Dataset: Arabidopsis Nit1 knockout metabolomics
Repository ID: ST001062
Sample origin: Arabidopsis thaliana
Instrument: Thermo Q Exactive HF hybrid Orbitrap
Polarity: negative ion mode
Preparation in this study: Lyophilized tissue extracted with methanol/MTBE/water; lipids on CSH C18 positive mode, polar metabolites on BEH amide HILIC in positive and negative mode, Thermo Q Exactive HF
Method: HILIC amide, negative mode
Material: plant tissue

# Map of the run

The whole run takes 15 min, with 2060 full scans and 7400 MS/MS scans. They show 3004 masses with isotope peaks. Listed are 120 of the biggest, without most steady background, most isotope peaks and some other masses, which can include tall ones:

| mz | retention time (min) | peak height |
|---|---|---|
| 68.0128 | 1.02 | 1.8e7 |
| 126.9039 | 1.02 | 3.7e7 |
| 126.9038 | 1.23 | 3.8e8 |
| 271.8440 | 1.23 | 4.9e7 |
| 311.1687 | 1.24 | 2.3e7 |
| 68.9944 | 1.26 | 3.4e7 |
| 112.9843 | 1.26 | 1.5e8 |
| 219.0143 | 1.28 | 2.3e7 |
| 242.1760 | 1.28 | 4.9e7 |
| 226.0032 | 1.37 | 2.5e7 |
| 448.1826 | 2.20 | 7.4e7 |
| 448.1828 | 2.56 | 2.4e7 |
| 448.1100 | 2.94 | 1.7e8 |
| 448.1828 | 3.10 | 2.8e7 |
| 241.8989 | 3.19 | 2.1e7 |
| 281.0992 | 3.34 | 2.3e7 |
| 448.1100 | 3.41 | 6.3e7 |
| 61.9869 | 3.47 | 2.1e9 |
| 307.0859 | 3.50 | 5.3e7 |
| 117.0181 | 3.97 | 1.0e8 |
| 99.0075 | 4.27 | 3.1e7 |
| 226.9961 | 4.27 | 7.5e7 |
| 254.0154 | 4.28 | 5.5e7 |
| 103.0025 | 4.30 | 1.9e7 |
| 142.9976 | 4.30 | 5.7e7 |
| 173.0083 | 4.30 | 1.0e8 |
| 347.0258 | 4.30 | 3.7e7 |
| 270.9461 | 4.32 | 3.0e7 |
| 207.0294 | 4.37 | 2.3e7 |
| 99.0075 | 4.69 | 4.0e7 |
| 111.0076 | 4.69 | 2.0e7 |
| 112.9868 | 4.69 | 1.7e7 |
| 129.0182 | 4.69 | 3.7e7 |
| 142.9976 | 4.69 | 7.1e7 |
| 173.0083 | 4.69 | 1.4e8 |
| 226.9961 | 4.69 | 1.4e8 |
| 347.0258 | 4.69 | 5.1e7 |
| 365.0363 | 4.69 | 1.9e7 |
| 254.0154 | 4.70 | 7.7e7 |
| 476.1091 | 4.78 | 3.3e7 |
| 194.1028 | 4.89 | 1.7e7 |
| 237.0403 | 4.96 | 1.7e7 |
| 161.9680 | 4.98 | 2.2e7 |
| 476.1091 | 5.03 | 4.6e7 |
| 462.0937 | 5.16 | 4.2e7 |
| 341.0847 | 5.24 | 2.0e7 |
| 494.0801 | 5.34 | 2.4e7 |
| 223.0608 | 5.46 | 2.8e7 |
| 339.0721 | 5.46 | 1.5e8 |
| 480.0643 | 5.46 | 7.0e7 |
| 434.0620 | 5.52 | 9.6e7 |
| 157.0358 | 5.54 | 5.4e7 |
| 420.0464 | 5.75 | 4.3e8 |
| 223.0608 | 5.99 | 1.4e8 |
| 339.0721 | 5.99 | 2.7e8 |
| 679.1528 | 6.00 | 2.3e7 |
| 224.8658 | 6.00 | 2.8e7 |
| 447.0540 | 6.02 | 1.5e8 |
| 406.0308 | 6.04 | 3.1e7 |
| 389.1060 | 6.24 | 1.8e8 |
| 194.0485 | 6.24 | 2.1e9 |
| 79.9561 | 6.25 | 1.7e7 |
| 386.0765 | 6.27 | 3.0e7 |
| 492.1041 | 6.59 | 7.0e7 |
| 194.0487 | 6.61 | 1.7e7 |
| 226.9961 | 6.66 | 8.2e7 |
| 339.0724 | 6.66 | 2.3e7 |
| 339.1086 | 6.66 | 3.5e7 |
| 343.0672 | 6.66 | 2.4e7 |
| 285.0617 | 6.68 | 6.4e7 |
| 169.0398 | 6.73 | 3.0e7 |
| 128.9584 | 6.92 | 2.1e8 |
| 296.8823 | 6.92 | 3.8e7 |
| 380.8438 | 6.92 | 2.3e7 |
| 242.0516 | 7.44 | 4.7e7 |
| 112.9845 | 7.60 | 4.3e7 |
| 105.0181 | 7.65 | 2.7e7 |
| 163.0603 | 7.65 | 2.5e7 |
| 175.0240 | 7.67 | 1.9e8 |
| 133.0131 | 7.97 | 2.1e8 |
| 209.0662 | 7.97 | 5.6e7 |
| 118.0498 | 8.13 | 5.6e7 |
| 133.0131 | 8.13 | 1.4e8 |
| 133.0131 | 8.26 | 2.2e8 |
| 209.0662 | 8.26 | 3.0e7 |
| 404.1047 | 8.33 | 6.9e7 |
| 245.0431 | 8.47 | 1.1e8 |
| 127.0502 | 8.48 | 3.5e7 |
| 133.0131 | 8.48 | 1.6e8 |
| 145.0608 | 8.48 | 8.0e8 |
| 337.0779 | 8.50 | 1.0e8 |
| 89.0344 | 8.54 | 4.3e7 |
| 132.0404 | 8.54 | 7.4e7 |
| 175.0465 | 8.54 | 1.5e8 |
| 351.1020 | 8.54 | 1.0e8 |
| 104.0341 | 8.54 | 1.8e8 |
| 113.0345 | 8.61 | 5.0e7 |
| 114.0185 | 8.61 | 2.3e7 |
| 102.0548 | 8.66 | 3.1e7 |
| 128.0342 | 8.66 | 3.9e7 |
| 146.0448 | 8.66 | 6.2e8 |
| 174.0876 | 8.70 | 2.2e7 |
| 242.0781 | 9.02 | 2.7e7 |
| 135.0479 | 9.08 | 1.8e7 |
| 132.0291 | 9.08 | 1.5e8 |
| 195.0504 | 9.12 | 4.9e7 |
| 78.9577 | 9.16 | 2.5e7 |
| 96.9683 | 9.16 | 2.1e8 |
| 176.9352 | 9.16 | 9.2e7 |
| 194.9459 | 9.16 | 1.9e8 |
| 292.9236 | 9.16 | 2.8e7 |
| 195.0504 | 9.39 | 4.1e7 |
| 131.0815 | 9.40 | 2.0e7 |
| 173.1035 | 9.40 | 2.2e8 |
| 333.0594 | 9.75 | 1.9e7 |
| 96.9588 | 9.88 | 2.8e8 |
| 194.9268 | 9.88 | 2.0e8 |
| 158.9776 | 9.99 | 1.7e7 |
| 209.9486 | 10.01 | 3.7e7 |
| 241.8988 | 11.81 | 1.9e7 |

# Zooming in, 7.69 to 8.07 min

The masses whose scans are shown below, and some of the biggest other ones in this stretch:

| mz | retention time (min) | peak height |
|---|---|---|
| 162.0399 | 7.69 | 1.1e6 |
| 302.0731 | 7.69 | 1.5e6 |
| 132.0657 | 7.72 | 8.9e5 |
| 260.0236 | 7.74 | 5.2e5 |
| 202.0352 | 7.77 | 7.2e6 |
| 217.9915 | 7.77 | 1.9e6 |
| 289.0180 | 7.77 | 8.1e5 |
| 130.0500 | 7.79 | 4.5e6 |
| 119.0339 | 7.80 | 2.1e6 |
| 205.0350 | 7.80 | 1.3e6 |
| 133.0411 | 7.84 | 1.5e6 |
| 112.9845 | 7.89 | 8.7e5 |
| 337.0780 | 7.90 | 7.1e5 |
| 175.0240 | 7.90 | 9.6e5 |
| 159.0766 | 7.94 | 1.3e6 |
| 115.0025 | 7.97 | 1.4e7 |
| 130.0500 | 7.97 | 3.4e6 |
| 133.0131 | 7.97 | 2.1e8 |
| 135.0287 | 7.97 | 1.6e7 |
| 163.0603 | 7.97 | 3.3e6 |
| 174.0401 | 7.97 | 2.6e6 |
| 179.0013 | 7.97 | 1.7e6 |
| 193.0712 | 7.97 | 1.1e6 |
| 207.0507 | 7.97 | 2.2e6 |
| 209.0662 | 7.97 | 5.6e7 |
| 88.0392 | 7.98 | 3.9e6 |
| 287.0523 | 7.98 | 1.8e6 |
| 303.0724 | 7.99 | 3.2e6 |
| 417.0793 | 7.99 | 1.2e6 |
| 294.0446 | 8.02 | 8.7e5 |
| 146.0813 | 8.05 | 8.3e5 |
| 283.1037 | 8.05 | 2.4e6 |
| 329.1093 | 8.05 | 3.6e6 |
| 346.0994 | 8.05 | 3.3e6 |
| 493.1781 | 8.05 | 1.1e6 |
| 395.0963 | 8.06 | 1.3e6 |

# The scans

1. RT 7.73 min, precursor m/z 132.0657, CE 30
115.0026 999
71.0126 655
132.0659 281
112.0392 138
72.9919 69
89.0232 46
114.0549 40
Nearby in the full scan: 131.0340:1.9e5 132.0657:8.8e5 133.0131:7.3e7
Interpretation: Best ion formula, uncertain: C5H10NO3-.

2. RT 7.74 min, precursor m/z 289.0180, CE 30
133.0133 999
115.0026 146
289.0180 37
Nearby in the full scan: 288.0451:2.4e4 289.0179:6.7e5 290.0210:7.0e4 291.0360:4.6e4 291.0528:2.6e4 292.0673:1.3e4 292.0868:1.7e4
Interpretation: Best ion formula, uncertain: C10H9O10-. Confidence 0.56.
Peak assignments: 289.0180: precursor; 133.0133: C4H5O5-; 115.0026: C4H3O4-
Structure candidates for C10H10O10 [M-H]-, most likely first: 10% O=CCC1(O)CC(=O)OC(C(=O)O)CC(=O)OOC1=O; 4% 1,4,7,10,13-pentaoxacyclopentadecane-2,5,8,11,14-pentone, O=C1COC(=O)COC(=O)COC(=O)COC(=O)CO1; 86% not listed

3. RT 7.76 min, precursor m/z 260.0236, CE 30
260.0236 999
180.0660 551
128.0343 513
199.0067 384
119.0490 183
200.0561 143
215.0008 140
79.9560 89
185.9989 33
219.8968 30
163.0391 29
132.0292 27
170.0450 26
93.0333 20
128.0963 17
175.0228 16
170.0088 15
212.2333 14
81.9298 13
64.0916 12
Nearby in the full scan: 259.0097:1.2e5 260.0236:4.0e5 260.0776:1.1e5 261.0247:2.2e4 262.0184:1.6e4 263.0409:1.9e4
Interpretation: [M-H]- of C9H11NO6S; best candidate, uncertain: tyrosine O-sulfate, NC(Cc1ccc(OS(=O)(=O)O)cc1)C(=O)O. Confidence 0.64. Class: Carboxylic acids and derivatives.
Peak assignments: 260.0236: precursor; 215.0008: C8H7O5S- loss of CH3NO; 200.0561: C8H10NO5- loss of COS; 199.0067: C8H7O4S- loss of CH3NO2; 180.0660: C9H10NO3- loss of SO3; 170.0450: C7H8NO4- loss of C2H2O2S; 163.0391: C9H7O3- loss of H3NO3S; 132.0292: C4H6NO4-; 128.0343: C5H6NO3-; 119.0490: C8H7O-
Structure candidates for C9H11NO6S [M-H]-, most likely first: 64% tyrosine O-sulfate, NC(Cc1ccc(OS(=O)(=O)O)cc1)C(=O)O; 36% not listed

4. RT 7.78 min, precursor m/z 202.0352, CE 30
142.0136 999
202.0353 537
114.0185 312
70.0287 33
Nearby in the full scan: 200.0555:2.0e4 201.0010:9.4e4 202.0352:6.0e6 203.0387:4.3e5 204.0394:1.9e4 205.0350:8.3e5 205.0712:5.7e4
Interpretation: Best ion formula, uncertain: C7H8NO6-. Confidence 0.73.
Peak assignments: 202.0353: precursor; 142.0136: C5H4NO4- loss of C2H4O2; 114.0185: C4H4NO3- loss of C3H4O3

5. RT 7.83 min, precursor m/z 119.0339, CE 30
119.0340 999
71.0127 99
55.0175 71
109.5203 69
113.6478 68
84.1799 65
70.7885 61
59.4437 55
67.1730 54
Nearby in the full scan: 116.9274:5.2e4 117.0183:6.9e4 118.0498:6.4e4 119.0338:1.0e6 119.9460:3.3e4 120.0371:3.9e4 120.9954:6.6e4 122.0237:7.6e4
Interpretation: Best ion formula, uncertain: C4H7O4-. A better scan would help confirm this.

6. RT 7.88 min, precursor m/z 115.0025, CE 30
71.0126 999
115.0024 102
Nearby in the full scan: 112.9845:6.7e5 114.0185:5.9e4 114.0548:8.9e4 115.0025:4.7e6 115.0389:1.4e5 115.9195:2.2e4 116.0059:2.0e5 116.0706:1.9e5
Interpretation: C4H3O4-; most likely C4H4O4 as [M-H]-. No structure assigned. A better scan would help confirm this. Confidence 0.85.
Peak assignments: 115.0024: precursor; 71.0126: C3H3O2- loss of CO2
Structure candidates for C4H4O4 [M-H]-, most likely first: 33% Fumaric acid, O=C(O)C=CC(=O)O; 3% 3-hydroxy-4-oxobut-2-enoic acid, O=CC(O)=CC(=O)O; 3% 2-methyl-3-oxooxirane-2-carboxylic acid, CC1(C(=O)O)OC1=O; 61% not listed

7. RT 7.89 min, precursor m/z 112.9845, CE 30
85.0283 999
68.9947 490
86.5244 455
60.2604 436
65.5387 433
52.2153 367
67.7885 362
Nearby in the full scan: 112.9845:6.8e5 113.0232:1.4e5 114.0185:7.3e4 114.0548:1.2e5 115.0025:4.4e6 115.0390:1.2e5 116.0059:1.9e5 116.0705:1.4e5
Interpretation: Composition C2F3O2-; not identified further. A better scan would help confirm this. Some main peaks are unassigned, so the spectrum may be mixed.

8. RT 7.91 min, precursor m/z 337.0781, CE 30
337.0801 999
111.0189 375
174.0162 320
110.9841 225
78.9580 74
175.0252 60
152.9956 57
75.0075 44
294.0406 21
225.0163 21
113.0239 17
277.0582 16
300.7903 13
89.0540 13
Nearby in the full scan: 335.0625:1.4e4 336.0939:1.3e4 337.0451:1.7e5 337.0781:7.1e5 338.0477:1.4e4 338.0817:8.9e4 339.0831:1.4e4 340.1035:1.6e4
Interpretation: Ranked ion formulas (unconfirmed): C11H18N2O8P- 0.39. Neutral losses: C6H10O5 to 175.0252. Low-mass fragments fit 75.0075 C2H3O3-.

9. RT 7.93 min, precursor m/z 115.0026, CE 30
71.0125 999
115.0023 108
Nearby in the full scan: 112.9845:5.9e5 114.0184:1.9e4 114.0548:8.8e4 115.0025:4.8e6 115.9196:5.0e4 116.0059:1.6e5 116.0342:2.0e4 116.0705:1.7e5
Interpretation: C4H3O4-; most likely C4H4O4 as [M-H]-. No structure assigned. A better scan would help confirm this. Confidence 0.85.
Peak assignments: 115.0023: precursor; 71.0125: C3H3O2- loss of CO2
Structure candidates for C4H4O4 [M-H]-, most likely first: 33% Fumaric acid, O=C(O)C=CC(=O)O; 3% 3-hydroxy-4-oxobut-2-enoic acid, O=CC(O)=CC(=O)O; 3% 2-methyl-3-oxooxirane-2-carboxylic acid, CC1(C(=O)O)OC1=O; 61% not listed

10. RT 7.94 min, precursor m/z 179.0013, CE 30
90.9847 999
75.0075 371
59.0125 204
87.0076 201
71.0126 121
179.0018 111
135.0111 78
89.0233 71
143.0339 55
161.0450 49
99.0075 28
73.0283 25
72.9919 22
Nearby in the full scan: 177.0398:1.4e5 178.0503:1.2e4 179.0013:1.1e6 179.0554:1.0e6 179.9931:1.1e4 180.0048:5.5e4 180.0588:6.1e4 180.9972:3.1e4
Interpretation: Best formula C5H8O5S as [M-H]-; not identified further.
Peak assignments: 179.0018: precursor; 135.0111: C4H7O3S- loss of CO2; 90.9847: C2H3O2S- loss of C3H4O3; 89.0233: C3H5O3- loss of C2H2O2S; 87.0076: C3H3O3- loss of C2H4O2S; 75.0075: C2H3O3-; 71.0126: C3H3O2-; 59.0125: C2H3O2-

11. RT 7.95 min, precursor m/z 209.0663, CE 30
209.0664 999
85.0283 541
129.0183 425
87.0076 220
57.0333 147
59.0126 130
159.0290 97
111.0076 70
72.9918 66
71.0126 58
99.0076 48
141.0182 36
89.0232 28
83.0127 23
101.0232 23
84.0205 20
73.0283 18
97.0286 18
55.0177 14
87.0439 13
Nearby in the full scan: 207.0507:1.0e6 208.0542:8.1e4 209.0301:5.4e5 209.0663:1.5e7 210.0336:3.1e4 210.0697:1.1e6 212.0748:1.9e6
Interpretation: C7H13O7-; most likely C7H14O7 as [M-H]-. No structure assigned. Confidence 0.99.
Peak assignments: 209.0664: precursor; 159.0290: C6H7O5-; 141.0182: C6H5O4-; 129.0183: C5H5O4-; 111.0076: C5H3O3-; 101.0232: C4H5O3-; 99.0076: C4H3O3-; 89.0232: C3H5O3-; 87.0076: C3H3O3-; 85.0283: C4H5O2-; 83.0127: C4H3O2-; 72.9918: C2HO3-; 71.0126: C3H3O2-; 59.0126: C2H3O2-; 57.0333: C3H5O-
Structure candidates for C7H14O7 [M-H]-, most likely first: 12% 2,4,5,6-tetrahydroxy-3-methoxyhexanoic acid, COC(C(O)C(=O)O)C(O)C(O)CO (in silico); 3% COC(CO)C(O)C(O)C(O)C(=O)O (in silico); 85% not listed

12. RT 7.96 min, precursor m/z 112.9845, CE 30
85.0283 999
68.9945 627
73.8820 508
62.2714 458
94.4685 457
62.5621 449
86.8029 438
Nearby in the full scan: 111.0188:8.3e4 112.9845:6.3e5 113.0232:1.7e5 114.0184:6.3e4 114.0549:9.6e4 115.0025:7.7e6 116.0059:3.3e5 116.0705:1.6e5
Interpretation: Best ion formula, uncertain: C2F3O2-. Some main peaks are unassigned, so the spectrum may be mixed.

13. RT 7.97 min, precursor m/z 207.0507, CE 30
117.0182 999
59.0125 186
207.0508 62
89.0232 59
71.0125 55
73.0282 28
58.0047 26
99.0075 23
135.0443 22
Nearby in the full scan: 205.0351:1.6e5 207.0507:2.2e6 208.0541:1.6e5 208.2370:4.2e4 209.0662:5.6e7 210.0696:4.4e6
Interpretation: Composition C7H11O7-; not identified further. Confidence 1.00.
Peak assignments: 207.0508: precursor; 117.0182: C4H5O4- loss of C3H6O3; 89.0232: C3H5O3-; 71.0125: C3H3O2-; 59.0125: C2H3O2-

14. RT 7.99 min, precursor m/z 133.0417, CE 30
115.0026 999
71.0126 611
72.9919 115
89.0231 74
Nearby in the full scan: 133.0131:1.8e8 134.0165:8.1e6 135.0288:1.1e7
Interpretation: Not annotated. The spectrum may be mixed.

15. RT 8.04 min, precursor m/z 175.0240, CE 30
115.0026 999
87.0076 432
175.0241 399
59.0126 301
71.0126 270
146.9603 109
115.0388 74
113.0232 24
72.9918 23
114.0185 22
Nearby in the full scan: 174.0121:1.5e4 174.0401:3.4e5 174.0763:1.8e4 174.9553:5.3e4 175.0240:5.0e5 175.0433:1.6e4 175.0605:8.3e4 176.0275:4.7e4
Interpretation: Level 2: Ascorbic acid | C6H8O6 | [M-H]- | O=C1OC(C(O)CO)C(O)=C1O Alternative with the same formula: OCC(O)c1oc(O)c(O)c1O. Belongs to Organoheterocyclic compounds / Dihydrofurans.
Peak assignments: 175.0241: precursor; 115.0026: C4H3O4- loss of C2H4O2; 113.0232: C5H5O3- loss of CH2O3; 87.0076: C3H3O3- loss of C3H4O3; 72.9918: C2HO3-; 71.0126: C3H3O2-; 59.0126: C2H3O2-

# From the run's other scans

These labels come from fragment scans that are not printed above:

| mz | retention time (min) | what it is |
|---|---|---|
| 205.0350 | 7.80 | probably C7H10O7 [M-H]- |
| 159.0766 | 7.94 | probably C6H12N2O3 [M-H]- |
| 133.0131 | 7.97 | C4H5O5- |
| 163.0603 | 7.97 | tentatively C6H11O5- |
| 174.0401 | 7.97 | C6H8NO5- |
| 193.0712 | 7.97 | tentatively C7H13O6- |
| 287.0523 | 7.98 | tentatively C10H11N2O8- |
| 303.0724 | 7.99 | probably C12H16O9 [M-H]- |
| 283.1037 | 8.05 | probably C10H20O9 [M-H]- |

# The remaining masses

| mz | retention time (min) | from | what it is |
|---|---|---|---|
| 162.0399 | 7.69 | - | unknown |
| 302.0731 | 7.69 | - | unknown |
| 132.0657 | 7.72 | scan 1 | tentatively C5H10NO3- |
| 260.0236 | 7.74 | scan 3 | tentatively tyrosine O-sulfate, C9H11NO6S [M-H]- |
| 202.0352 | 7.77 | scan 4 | tentatively C7H8NO6- |
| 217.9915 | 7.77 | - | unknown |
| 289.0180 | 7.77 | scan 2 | tentatively C10H9O10- |
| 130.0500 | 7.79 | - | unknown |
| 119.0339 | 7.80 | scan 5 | tentatively C4H7O4- |
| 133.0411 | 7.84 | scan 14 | unknown |
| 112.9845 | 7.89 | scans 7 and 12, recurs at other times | probably C2F3O2- (the spectrum may be mixed) (perhaps background, or a peak's tail) |
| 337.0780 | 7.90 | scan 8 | unknown |
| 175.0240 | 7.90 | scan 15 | putatively Ascorbic acid or an isomer, C6H8O6 [M-H]- |
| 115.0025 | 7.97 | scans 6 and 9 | probably C4H4O4 [M-H]- |
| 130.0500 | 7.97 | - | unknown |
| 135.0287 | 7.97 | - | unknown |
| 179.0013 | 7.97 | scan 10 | probably C5H8O5S [M-H]- |
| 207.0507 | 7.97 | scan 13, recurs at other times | C7H11O7- (perhaps background, or a peak's tail) |
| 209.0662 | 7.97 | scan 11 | probably C7H14O7 [M-H]- |
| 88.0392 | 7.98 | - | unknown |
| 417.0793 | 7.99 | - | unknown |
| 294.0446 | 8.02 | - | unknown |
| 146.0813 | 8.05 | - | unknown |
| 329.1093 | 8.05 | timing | probably [M+HCOO]- of the molecule that gives 283.1037 (C10H20O9) |
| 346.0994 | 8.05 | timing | probably [M+NO3]- of the molecule that gives 283.1037 (C10H20O9) |
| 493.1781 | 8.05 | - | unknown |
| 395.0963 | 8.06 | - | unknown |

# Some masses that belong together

- At 8.05 min, 3 masses probably come from one molecule, C10H20O9: 283.1037 [M-H]-, 329.1093 [M+HCOO]- and 346.0994 [M+NO3]-.